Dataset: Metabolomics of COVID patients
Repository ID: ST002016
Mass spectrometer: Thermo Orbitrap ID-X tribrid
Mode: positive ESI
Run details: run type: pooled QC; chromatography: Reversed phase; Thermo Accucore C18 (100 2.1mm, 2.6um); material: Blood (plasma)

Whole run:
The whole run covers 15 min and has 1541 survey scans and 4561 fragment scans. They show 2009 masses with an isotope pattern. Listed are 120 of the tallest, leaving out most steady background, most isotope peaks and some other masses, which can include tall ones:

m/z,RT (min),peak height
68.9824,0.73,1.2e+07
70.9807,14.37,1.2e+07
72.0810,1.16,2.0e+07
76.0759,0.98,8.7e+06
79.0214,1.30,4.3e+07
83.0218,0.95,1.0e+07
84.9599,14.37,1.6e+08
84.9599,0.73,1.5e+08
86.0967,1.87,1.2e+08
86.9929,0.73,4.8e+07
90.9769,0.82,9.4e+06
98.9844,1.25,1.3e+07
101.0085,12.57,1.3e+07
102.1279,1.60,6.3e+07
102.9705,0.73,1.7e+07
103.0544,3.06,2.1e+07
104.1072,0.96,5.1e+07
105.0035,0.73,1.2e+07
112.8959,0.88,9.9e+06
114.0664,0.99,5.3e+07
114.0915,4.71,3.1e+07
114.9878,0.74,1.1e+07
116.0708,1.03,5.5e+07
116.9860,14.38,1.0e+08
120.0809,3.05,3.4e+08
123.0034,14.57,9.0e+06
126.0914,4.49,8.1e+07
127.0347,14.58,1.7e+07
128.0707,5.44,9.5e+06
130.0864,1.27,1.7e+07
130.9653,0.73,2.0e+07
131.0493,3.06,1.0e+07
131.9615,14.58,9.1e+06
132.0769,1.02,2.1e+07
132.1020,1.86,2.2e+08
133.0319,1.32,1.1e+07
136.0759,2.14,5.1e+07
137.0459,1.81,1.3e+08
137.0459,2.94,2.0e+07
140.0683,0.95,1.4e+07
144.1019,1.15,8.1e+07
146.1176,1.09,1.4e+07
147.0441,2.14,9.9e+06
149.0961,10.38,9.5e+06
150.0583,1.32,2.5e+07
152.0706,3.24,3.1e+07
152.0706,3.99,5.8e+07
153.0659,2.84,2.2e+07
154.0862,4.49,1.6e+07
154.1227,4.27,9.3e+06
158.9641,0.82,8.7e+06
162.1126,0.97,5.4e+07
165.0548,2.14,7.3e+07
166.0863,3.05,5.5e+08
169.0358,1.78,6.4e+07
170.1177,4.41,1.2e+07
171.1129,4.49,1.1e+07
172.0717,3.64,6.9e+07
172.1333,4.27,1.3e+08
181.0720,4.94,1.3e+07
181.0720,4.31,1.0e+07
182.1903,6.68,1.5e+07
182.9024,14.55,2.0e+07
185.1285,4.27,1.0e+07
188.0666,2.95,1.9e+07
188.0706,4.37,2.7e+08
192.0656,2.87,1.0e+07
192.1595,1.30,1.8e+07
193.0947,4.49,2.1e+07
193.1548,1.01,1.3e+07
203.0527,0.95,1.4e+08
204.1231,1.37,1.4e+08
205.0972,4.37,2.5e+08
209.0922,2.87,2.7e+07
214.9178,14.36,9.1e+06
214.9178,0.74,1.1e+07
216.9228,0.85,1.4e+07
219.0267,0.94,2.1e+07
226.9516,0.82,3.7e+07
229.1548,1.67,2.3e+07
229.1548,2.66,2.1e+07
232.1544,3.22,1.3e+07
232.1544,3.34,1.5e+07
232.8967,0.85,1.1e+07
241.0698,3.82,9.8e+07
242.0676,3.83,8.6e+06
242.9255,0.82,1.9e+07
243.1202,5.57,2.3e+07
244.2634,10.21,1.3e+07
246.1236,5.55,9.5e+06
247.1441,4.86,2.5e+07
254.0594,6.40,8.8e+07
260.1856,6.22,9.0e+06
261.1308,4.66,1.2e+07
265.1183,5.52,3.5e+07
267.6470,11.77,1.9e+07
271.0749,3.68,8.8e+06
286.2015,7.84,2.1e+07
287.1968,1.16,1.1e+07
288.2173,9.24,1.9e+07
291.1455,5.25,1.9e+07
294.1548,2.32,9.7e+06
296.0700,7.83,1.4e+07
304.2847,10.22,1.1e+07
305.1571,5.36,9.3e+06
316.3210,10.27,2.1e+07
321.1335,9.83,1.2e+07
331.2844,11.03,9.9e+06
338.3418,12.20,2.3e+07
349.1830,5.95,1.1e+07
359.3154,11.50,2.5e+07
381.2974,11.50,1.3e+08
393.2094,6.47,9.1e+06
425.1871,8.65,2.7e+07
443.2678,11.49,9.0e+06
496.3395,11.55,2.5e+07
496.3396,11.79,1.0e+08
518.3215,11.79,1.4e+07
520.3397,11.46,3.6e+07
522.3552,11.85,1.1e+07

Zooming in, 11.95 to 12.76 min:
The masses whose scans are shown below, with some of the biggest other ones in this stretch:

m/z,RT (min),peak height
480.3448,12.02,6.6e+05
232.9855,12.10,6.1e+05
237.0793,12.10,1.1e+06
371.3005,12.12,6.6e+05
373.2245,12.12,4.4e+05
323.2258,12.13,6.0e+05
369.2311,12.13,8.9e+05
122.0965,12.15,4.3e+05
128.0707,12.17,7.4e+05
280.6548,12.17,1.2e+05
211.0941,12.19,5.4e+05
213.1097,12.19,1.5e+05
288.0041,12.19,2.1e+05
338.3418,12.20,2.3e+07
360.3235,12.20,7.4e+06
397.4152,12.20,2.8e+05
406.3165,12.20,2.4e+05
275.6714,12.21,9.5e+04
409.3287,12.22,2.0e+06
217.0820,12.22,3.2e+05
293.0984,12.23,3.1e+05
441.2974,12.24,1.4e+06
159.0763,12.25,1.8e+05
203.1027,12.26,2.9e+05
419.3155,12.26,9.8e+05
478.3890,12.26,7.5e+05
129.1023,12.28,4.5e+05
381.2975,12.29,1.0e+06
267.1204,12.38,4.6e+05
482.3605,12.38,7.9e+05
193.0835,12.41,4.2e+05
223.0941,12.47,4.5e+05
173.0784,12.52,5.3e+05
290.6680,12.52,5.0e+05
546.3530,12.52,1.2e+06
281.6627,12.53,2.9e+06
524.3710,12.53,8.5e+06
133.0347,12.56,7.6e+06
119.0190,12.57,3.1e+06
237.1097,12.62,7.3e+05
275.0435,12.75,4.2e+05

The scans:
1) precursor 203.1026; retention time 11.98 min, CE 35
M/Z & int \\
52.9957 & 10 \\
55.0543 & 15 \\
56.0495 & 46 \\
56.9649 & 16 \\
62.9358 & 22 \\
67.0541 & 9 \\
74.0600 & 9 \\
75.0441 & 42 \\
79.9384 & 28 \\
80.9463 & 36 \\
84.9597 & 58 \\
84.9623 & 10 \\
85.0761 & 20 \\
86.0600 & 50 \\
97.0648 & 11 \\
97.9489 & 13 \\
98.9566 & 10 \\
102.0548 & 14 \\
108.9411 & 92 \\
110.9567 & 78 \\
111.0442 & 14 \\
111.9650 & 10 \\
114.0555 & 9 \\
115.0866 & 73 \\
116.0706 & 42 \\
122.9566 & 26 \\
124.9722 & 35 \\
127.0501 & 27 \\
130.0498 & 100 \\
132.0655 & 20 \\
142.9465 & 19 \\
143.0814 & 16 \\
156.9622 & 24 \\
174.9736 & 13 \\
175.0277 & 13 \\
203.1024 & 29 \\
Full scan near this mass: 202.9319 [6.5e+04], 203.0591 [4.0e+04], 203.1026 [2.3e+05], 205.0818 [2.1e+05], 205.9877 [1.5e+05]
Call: Losses from the precursor: C2H4O2 to 143.0814. By mass alone: 143.0814 C6H11N2O2+, 132.0655 C5H10NO3+, 130.0498 C5H8NO3+, 127.0501 C5H7N2O2+, 116.0706 C5H10NO2+, 115.0866 C5H11N2O+, 111.0442 C6H7O2+, 102.0548 C4H8NO2+, 97.0648 C6H9O+, 86.0600 C4H8NO+, 85.0761 C4H9N2+, 75.0441 C3H7O2+, 74.0600 C3H8NO+, 67.0541 C5H7+, 56.0495 C3H6N+, 55.0543 C4H7+.

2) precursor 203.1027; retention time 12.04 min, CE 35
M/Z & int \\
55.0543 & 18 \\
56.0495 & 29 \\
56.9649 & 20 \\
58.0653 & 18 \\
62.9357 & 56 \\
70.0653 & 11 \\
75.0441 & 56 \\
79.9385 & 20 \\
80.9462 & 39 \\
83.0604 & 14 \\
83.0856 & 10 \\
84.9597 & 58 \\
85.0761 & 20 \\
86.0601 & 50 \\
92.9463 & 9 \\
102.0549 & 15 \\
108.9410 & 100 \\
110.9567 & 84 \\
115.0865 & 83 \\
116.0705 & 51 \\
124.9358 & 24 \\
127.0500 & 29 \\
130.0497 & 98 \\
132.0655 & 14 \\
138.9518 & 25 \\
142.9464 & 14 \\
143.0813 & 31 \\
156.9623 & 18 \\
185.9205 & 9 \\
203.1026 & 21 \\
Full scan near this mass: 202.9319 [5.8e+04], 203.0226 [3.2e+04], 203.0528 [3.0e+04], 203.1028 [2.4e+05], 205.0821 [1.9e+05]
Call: Losses from the precursor: C2H4O2 to 143.0813. By mass alone: 143.0813 C6H11N2O2+, 132.0655 C5H10NO3+, 130.0497 C5H8NO3+, 127.0500 C5H7N2O2+, 116.0705 C5H10NO2+, 115.0865 C5H11N2O+, 102.0549 C4H8NO2+, 86.0601 C4H8NO+, 85.0761 C4H9N2+, 83.0856 C6H11+, 83.0604 C4H7N2+, 75.0441 C3H7O2+, 70.0653 C4H8N+, 58.0653 C3H8N+, 56.0495 C3H6N+, 55.0543 C4H7+.

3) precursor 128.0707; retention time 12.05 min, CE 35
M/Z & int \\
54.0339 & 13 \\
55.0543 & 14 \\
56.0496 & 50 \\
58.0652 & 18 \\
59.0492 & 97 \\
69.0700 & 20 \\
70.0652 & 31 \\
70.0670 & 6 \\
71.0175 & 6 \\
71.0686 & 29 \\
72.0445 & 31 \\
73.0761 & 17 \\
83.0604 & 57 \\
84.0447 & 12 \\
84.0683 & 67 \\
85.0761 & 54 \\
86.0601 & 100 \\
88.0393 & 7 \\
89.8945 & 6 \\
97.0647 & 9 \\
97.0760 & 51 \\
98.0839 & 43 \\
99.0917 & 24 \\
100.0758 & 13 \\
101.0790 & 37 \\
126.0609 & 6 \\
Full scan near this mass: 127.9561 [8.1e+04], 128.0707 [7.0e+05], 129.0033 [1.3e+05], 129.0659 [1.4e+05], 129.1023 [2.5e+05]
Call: Ion C6H10NO2+, likely [M+H]+ of C6H9NO2; structure open.
Fragment ions:
  m/z 100.0758 C5H10NO+
  m/z 88.0393 C3H6NO2+
  m/z 86.0601 C4H8NO+
  m/z 84.0447 C4H6NO+
  m/z 72.0445 C3H6NO+
  m/z 70.0652 C4H8N+
  m/z 69.0700 C5H9+
  m/z 59.0492 C3H7O+
  m/z 58.0652 C3H8N+
  m/z 56.0496 C3H6N+
  m/z 55.0543 C4H7+
  m/z 54.0339 C3H4N+

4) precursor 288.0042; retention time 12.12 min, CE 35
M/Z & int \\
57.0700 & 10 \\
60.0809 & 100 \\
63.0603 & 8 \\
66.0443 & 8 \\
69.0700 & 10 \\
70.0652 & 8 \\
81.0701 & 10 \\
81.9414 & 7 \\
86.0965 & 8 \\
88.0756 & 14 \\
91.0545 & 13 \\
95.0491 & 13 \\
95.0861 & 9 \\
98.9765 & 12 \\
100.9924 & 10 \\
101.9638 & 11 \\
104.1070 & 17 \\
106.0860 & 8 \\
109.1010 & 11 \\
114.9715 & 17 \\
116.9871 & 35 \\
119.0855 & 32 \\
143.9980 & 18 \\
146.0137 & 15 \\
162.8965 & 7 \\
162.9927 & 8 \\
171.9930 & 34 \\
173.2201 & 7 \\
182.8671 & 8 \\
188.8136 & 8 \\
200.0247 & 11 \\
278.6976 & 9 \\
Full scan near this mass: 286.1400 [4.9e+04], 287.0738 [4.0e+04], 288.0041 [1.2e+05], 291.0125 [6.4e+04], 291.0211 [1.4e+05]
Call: By mass alone: 86.0965 C5H12N+, 81.0701 C6H9+, 70.0652 C4H8N+, 69.0700 C5H9+, 60.0809 C3H10N+, 57.0700 C4H9+.

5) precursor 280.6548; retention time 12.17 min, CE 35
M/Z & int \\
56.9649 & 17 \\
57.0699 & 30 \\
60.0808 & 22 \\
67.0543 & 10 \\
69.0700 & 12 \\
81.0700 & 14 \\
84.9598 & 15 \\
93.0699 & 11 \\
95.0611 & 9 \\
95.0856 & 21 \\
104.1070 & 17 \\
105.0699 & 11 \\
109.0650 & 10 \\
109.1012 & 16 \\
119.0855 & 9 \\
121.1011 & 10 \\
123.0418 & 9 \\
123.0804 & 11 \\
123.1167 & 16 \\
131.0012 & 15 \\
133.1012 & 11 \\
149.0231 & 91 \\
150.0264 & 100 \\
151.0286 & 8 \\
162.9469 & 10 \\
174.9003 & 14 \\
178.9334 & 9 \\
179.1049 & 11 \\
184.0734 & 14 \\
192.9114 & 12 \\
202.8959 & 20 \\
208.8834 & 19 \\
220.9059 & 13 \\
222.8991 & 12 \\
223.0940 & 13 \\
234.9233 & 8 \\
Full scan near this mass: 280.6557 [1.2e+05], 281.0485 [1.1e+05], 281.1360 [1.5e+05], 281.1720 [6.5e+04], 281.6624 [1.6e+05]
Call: By mass alone: 69.0700 C5H9+, 67.0543 C5H7+, 60.0808 C3H10N+, 57.0699 C4H9+. The spectrum may be mixed.

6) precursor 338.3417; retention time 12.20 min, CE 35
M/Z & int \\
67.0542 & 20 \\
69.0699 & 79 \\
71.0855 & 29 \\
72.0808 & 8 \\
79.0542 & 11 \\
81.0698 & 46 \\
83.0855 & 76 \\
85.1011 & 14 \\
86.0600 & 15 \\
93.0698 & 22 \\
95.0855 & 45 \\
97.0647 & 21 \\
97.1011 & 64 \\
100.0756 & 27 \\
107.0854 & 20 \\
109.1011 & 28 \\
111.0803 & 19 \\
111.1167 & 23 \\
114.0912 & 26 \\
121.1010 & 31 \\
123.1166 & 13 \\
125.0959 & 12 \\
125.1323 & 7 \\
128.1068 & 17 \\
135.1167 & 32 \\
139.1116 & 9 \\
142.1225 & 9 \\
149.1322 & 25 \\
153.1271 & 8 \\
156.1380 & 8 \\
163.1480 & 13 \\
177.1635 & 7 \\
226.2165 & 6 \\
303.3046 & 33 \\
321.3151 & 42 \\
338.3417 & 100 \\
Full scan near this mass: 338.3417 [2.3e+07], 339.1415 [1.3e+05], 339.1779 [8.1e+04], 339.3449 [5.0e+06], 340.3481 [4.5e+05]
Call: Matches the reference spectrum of FA 22:1 amide: C22H43NO, ion [M+H]+.
Fragment ions:
  m/z 338.3417 precursor
  m/z 321.3151 C22H41O+
  m/z 303.3046 C22H39+
  m/z 226.2165 C14H28NO+
  m/z 177.1635 C13H21+
  m/z 163.1480 C12H19+
  m/z 156.1380 C9H18NO+
  m/z 153.1271 C10H17O+
  m/z 149.1322 C11H17+
  m/z 142.1225 C8H16NO+
  m/z 139.1116 C9H15O+
  m/z 135.1167 C10H15+
  m/z 128.1068 C7H14NO+
  m/z 125.1323 C9H17+
  m/z 125.0959 C8H13O+
  m/z 123.1166 C9H15+
  m/z 121.1010 C9H13+
  m/z 114.0912 C6H12NO+
  m/z 111.1167 C8H15+
  m/z 111.0803 C7H11O+
  m/z 109.1011 C8H13+
  m/z 107.0854 C8H11+
  m/z 100.0756 C5H10NO+
  m/z 97.1011 C7H13+
  m/z 97.0647 C6H9O+
  m/z 95.0855 C7H11+
  m/z 93.0698 C7H9+
  m/z 86.0600 C4H8NO+
  m/z 85.1011 C6H13+
  m/z 83.0855 C6H11+
  m/z 81.0698 C6H9+
  m/z 71.0855 C5H11+
  m/z 69.0699 C5H9+
  m/z 67.0542 C5H7+

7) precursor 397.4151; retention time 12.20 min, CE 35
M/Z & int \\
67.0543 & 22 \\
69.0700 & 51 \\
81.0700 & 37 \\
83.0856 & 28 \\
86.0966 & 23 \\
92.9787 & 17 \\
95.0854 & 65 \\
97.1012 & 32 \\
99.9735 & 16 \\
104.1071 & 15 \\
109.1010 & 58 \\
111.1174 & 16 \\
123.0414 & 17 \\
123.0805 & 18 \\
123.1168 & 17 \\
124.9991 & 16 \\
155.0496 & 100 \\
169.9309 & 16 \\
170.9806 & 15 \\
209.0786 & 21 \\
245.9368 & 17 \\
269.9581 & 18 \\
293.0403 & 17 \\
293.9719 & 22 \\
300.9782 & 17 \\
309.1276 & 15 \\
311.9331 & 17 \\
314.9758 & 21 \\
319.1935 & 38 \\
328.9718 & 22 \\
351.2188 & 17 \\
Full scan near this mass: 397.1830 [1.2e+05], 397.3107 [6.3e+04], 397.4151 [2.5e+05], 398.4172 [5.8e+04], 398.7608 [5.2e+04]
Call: By mass alone: 123.1168 C9H15+, 123.0805 C8H11O+, 109.1010 C8H13+, 104.1071 C5H14NO+, 97.1012 C7H13+, 95.0854 C7H11+, 86.0966 C5H12N+, 83.0856 C6H11+, 81.0700 C6H9+, 69.0700 C5H9+, 67.0543 C5H7+.

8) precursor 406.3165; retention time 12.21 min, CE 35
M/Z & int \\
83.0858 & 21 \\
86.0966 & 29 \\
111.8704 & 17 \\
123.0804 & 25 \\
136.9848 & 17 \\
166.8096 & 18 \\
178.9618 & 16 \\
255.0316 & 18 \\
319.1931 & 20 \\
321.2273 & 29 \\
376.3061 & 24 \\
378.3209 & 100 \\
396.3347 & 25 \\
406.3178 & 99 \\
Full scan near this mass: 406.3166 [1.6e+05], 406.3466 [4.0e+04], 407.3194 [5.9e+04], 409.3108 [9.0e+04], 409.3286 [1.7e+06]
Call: Losses from the precursor: CO to 378.3209, CH2O to 376.3061. Ranked ion formulas (unconfirmed): C21H44NO6+, score 0.68. Assuming C21H44NO6+: fragments: 378.3209 C20H44NO5+, 376.3061 C20H42NO5+, 321.2273 C16H33O6+, 123.0804 C8H11O+, 83.0858 C6H11+.

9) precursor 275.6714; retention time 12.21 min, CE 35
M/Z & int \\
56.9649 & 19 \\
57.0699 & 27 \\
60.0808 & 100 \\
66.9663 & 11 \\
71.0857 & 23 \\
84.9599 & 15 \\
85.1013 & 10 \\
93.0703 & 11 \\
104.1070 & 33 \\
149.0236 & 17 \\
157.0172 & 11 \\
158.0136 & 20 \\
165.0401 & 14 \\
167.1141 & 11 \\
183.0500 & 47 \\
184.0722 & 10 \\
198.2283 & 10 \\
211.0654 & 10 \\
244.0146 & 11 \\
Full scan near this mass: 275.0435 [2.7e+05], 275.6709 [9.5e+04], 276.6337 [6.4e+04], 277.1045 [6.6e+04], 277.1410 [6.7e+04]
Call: By mass alone: 71.0857 C5H11+, 60.0808 C3H10N+, 57.0699 C4H9+. The spectrum may be mixed.

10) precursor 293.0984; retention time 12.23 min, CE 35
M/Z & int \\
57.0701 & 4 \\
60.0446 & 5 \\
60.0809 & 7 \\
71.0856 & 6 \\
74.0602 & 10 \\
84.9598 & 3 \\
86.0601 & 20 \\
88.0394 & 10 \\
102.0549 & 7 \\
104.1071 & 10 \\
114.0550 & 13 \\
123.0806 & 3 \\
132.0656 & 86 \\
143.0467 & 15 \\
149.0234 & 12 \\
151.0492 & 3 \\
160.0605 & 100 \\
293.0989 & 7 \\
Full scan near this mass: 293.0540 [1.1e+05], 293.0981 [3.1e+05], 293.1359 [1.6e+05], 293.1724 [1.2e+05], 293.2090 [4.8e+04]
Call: EDTA, O=C(O)CN(CCN(CC(=O)O)CC(=O)O)CC(=O)O or a close isomer (C10H16N2O8, [M+H]+).
Ranked candidates for C10H16N2O8 [M+H]+:
  EDTA, O=C(O)CN(CCN(CC(=O)O)CC(=O)O)CC(=O)O (46%)
  other (54%)
Fragment ions:
  m/z 293.0989 precursor
  m/z 160.0605 C6H10NO4+
  m/z 149.0234 C8H5O3+
  m/z 132.0656 C5H10NO3+
  m/z 114.0550 C5H8NO2+
  m/z 104.1071 C5H14NO+
  m/z 102.0549 C4H8NO2+
  m/z 88.0394 C3H6NO2+
  m/z 86.0601 C4H8NO+
  m/z 74.0602 C3H8NO+
  m/z 71.0856 C5H11+
  m/z 60.0809 C3H10N+
  m/z 60.0446 C2H6NO+
  m/z 57.0701 C4H9+

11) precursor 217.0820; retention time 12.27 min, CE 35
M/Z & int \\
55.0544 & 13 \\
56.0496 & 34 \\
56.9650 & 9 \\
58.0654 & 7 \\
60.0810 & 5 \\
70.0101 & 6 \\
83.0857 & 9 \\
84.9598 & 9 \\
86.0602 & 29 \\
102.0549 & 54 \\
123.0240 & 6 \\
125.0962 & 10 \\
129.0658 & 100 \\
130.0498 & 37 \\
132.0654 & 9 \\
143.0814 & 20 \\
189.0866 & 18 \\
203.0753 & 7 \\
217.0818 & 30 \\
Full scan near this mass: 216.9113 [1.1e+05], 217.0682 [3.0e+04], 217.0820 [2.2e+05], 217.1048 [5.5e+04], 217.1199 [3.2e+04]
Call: Composition C8H13N2O5+; not identified further.
Fragment ions:
  m/z 217.0818 precursor
  m/z 189.0866 C7H13N2O4+
  m/z 143.0814 C6H11N2O2+
  m/z 132.0654 C5H10NO3+
  m/z 130.0498 C5H8NO3+
  m/z 129.0658 C5H9N2O2+
  m/z 102.0549 C4H8NO2+
  m/z 86.0602 C4H8NO+
  m/z 83.0857 C6H11+
  m/z 60.0810 C3H10N+
  m/z 58.0654 C3H8N+
  m/z 56.0496 C3H6N+
  m/z 55.0544 C4H7+

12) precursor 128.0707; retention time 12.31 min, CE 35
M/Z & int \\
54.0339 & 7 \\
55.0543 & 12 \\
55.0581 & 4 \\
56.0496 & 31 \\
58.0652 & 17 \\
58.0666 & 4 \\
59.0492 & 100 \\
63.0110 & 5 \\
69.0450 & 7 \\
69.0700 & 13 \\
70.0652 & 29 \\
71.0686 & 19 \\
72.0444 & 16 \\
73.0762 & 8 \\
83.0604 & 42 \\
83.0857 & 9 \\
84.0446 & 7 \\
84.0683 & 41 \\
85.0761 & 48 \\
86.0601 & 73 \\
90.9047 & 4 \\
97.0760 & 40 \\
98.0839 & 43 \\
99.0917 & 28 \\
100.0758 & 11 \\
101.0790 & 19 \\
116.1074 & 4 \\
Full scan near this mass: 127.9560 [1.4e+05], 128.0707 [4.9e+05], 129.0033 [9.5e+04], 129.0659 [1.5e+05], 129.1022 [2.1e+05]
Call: Ion C6H10NO2+, likely [M+H]+ of C6H9NO2; structure open.
Fragment ions:
  m/z 100.0758 C5H10NO+
  m/z 86.0601 C4H8NO+
  m/z 84.0446 C4H6NO+
  m/z 72.0444 C3H6NO+
  m/z 70.0652 C4H8N+
  m/z 69.0700 C5H9+
  m/z 59.0492 C3H7O+
  m/z 58.0652 C3H8N+
  m/z 56.0496 C3H6N+
  m/z 55.0543 C4H7+
  m/z 54.0339 C3H4N+

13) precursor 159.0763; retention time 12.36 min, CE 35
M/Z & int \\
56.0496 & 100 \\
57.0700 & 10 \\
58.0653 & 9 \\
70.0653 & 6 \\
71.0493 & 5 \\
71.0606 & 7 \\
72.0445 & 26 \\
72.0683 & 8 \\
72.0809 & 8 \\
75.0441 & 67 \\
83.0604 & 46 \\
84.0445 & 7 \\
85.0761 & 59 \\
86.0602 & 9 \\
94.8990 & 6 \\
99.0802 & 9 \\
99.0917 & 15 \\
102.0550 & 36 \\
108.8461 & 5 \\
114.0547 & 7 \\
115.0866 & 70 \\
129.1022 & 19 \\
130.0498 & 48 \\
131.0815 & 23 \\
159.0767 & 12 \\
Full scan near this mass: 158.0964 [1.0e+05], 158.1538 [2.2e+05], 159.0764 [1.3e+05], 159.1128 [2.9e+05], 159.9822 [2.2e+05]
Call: Composition C6H11N2O3+; not identified further.
Fragment ions:
  m/z 159.0767 precursor
  m/z 131.0815 C5H11N2O2+
  m/z 130.0498 C5H8NO3+
  m/z 115.0866 C5H11N2O+
  m/z 114.0547 C5H8NO2+
  m/z 102.0550 C4H8NO2+
  m/z 86.0602 C4H8NO+
  m/z 85.0761 C4H9N2+
  m/z 84.0445 C4H6NO+
  m/z 83.0604 C4H7N2+
  m/z 75.0441 C3H7O2+
  m/z 72.0809 C4H10N+
  m/z 72.0445 C3H6NO+
  m/z 71.0606 C3H7N2+
  m/z 71.0493 C4H7O+
  m/z 70.0653 C4H8N+
  m/z 58.0653 C3H8N+
  m/z 57.0700 C4H9+
  m/z 56.0496 C3H6N+

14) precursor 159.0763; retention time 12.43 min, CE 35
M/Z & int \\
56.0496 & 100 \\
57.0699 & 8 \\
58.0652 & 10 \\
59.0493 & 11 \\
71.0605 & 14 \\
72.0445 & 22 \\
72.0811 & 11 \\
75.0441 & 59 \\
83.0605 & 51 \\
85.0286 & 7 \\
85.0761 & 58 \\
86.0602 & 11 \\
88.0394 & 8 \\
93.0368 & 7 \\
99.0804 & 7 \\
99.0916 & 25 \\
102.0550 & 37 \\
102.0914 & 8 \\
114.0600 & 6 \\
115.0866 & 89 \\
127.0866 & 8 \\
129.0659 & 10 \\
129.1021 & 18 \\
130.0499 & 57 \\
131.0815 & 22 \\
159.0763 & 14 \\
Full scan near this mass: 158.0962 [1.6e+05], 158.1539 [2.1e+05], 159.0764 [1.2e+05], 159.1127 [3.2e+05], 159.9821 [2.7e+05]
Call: Composition C6H11N2O3+; not identified further.
Fragment ions:
  m/z 159.0763 precursor
  m/z 131.0815 C5H11N2O2+
  m/z 130.0499 C5H8NO3+
  m/z 129.0659 C5H9N2O2+
  m/z 115.0866 C5H11N2O+
  m/z 102.0550 C4H8NO2+
  m/z 88.0394 C3H6NO2+
  m/z 86.0602 C4H8NO+
  m/z 85.0761 C4H9N2+
  m/z 85.0286 C4H5O2+
  m/z 83.0605 C4H7N2+
  m/z 75.0441 C3H7O2+
  m/z 72.0811 C4H10N+
  m/z 72.0445 C3H6NO+
  m/z 71.0605 C3H7N2+
  m/z 59.0493 C3H7O+
  m/z 58.0652 C3H8N+
  m/z 57.0699 C4H9+
  m/z 56.0496 C3H6N+

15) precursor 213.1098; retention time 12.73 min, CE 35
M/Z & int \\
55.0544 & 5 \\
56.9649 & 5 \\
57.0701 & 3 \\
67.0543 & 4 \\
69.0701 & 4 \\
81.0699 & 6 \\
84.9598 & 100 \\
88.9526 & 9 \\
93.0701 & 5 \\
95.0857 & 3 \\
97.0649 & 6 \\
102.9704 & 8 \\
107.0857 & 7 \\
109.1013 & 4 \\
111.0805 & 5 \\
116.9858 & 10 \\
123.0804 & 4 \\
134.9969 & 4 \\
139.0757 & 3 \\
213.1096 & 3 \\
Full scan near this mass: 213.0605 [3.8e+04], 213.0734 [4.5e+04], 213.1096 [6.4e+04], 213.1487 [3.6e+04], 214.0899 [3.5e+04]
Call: Best ion formula, uncertain: C9H18NaO4+. The call may need more than this one scan. Much of the strong signal is not assigned to this ion. The spectrum may be mixed.

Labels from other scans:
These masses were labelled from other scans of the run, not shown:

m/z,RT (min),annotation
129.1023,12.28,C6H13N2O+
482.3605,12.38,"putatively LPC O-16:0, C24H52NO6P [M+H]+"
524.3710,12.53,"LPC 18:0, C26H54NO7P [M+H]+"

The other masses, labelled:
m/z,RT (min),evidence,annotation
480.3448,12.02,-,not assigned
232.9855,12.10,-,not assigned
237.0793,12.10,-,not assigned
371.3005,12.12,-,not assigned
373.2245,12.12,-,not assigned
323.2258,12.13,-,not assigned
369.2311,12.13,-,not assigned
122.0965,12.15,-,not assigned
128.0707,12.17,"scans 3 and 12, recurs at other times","probably C6H9NO2 [M+H]+ (perhaps background, or a peak's tail)"
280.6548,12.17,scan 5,not assigned
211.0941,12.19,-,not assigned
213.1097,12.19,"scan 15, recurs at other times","tentatively C9H18NaO4+ (the spectrum may be mixed) (perhaps background, or a peak's tail)"
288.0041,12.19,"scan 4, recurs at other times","not assigned (perhaps background, or a peak's tail)"
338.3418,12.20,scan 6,"putatively FA 22:1 amide, C22H43NO [M+H]+, usually a lab contaminant"
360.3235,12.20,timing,"probably [M+Na]+ of the molecule that gives 338.3418 (putatively FA 22:1 amide), usually a lab contaminant"
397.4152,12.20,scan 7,not assigned
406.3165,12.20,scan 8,not assigned
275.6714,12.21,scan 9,not assigned
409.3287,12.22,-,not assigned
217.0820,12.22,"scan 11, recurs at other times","C8H13N2O5+ (perhaps background, or a peak's tail)"
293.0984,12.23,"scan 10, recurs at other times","EDTA or an isomer, C10H16N2O8 [M+H]+, usually a lab contaminant (perhaps background, or a peak's tail)"
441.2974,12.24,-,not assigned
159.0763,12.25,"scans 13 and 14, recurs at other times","C6H11N2O3+ (perhaps background, or a peak's tail)"
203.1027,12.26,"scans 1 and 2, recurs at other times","not assigned (perhaps background, or a peak's tail)"
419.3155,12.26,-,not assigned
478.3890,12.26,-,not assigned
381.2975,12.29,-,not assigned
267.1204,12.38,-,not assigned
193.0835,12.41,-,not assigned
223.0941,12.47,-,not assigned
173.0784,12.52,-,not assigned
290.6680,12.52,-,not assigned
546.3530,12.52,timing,probably [M+Na]+ of the molecule that gives 524.3710 (LPC 18:0)
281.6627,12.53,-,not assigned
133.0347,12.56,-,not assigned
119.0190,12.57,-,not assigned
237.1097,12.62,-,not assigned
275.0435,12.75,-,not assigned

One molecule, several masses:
- At 12.20 min, 2 masses probably come from one molecule, putatively FA 22:1 amide (C22H43NO), usually a lab contaminant: 338.3418 [M+H]+ and 360.3235 [M+Na]+.
- At 12.53 min, 2 masses probably come from one molecule, LPC 18:0 (C26H54NO7P): 524.3710 [M+H]+ and 546.3530 [M+Na]+.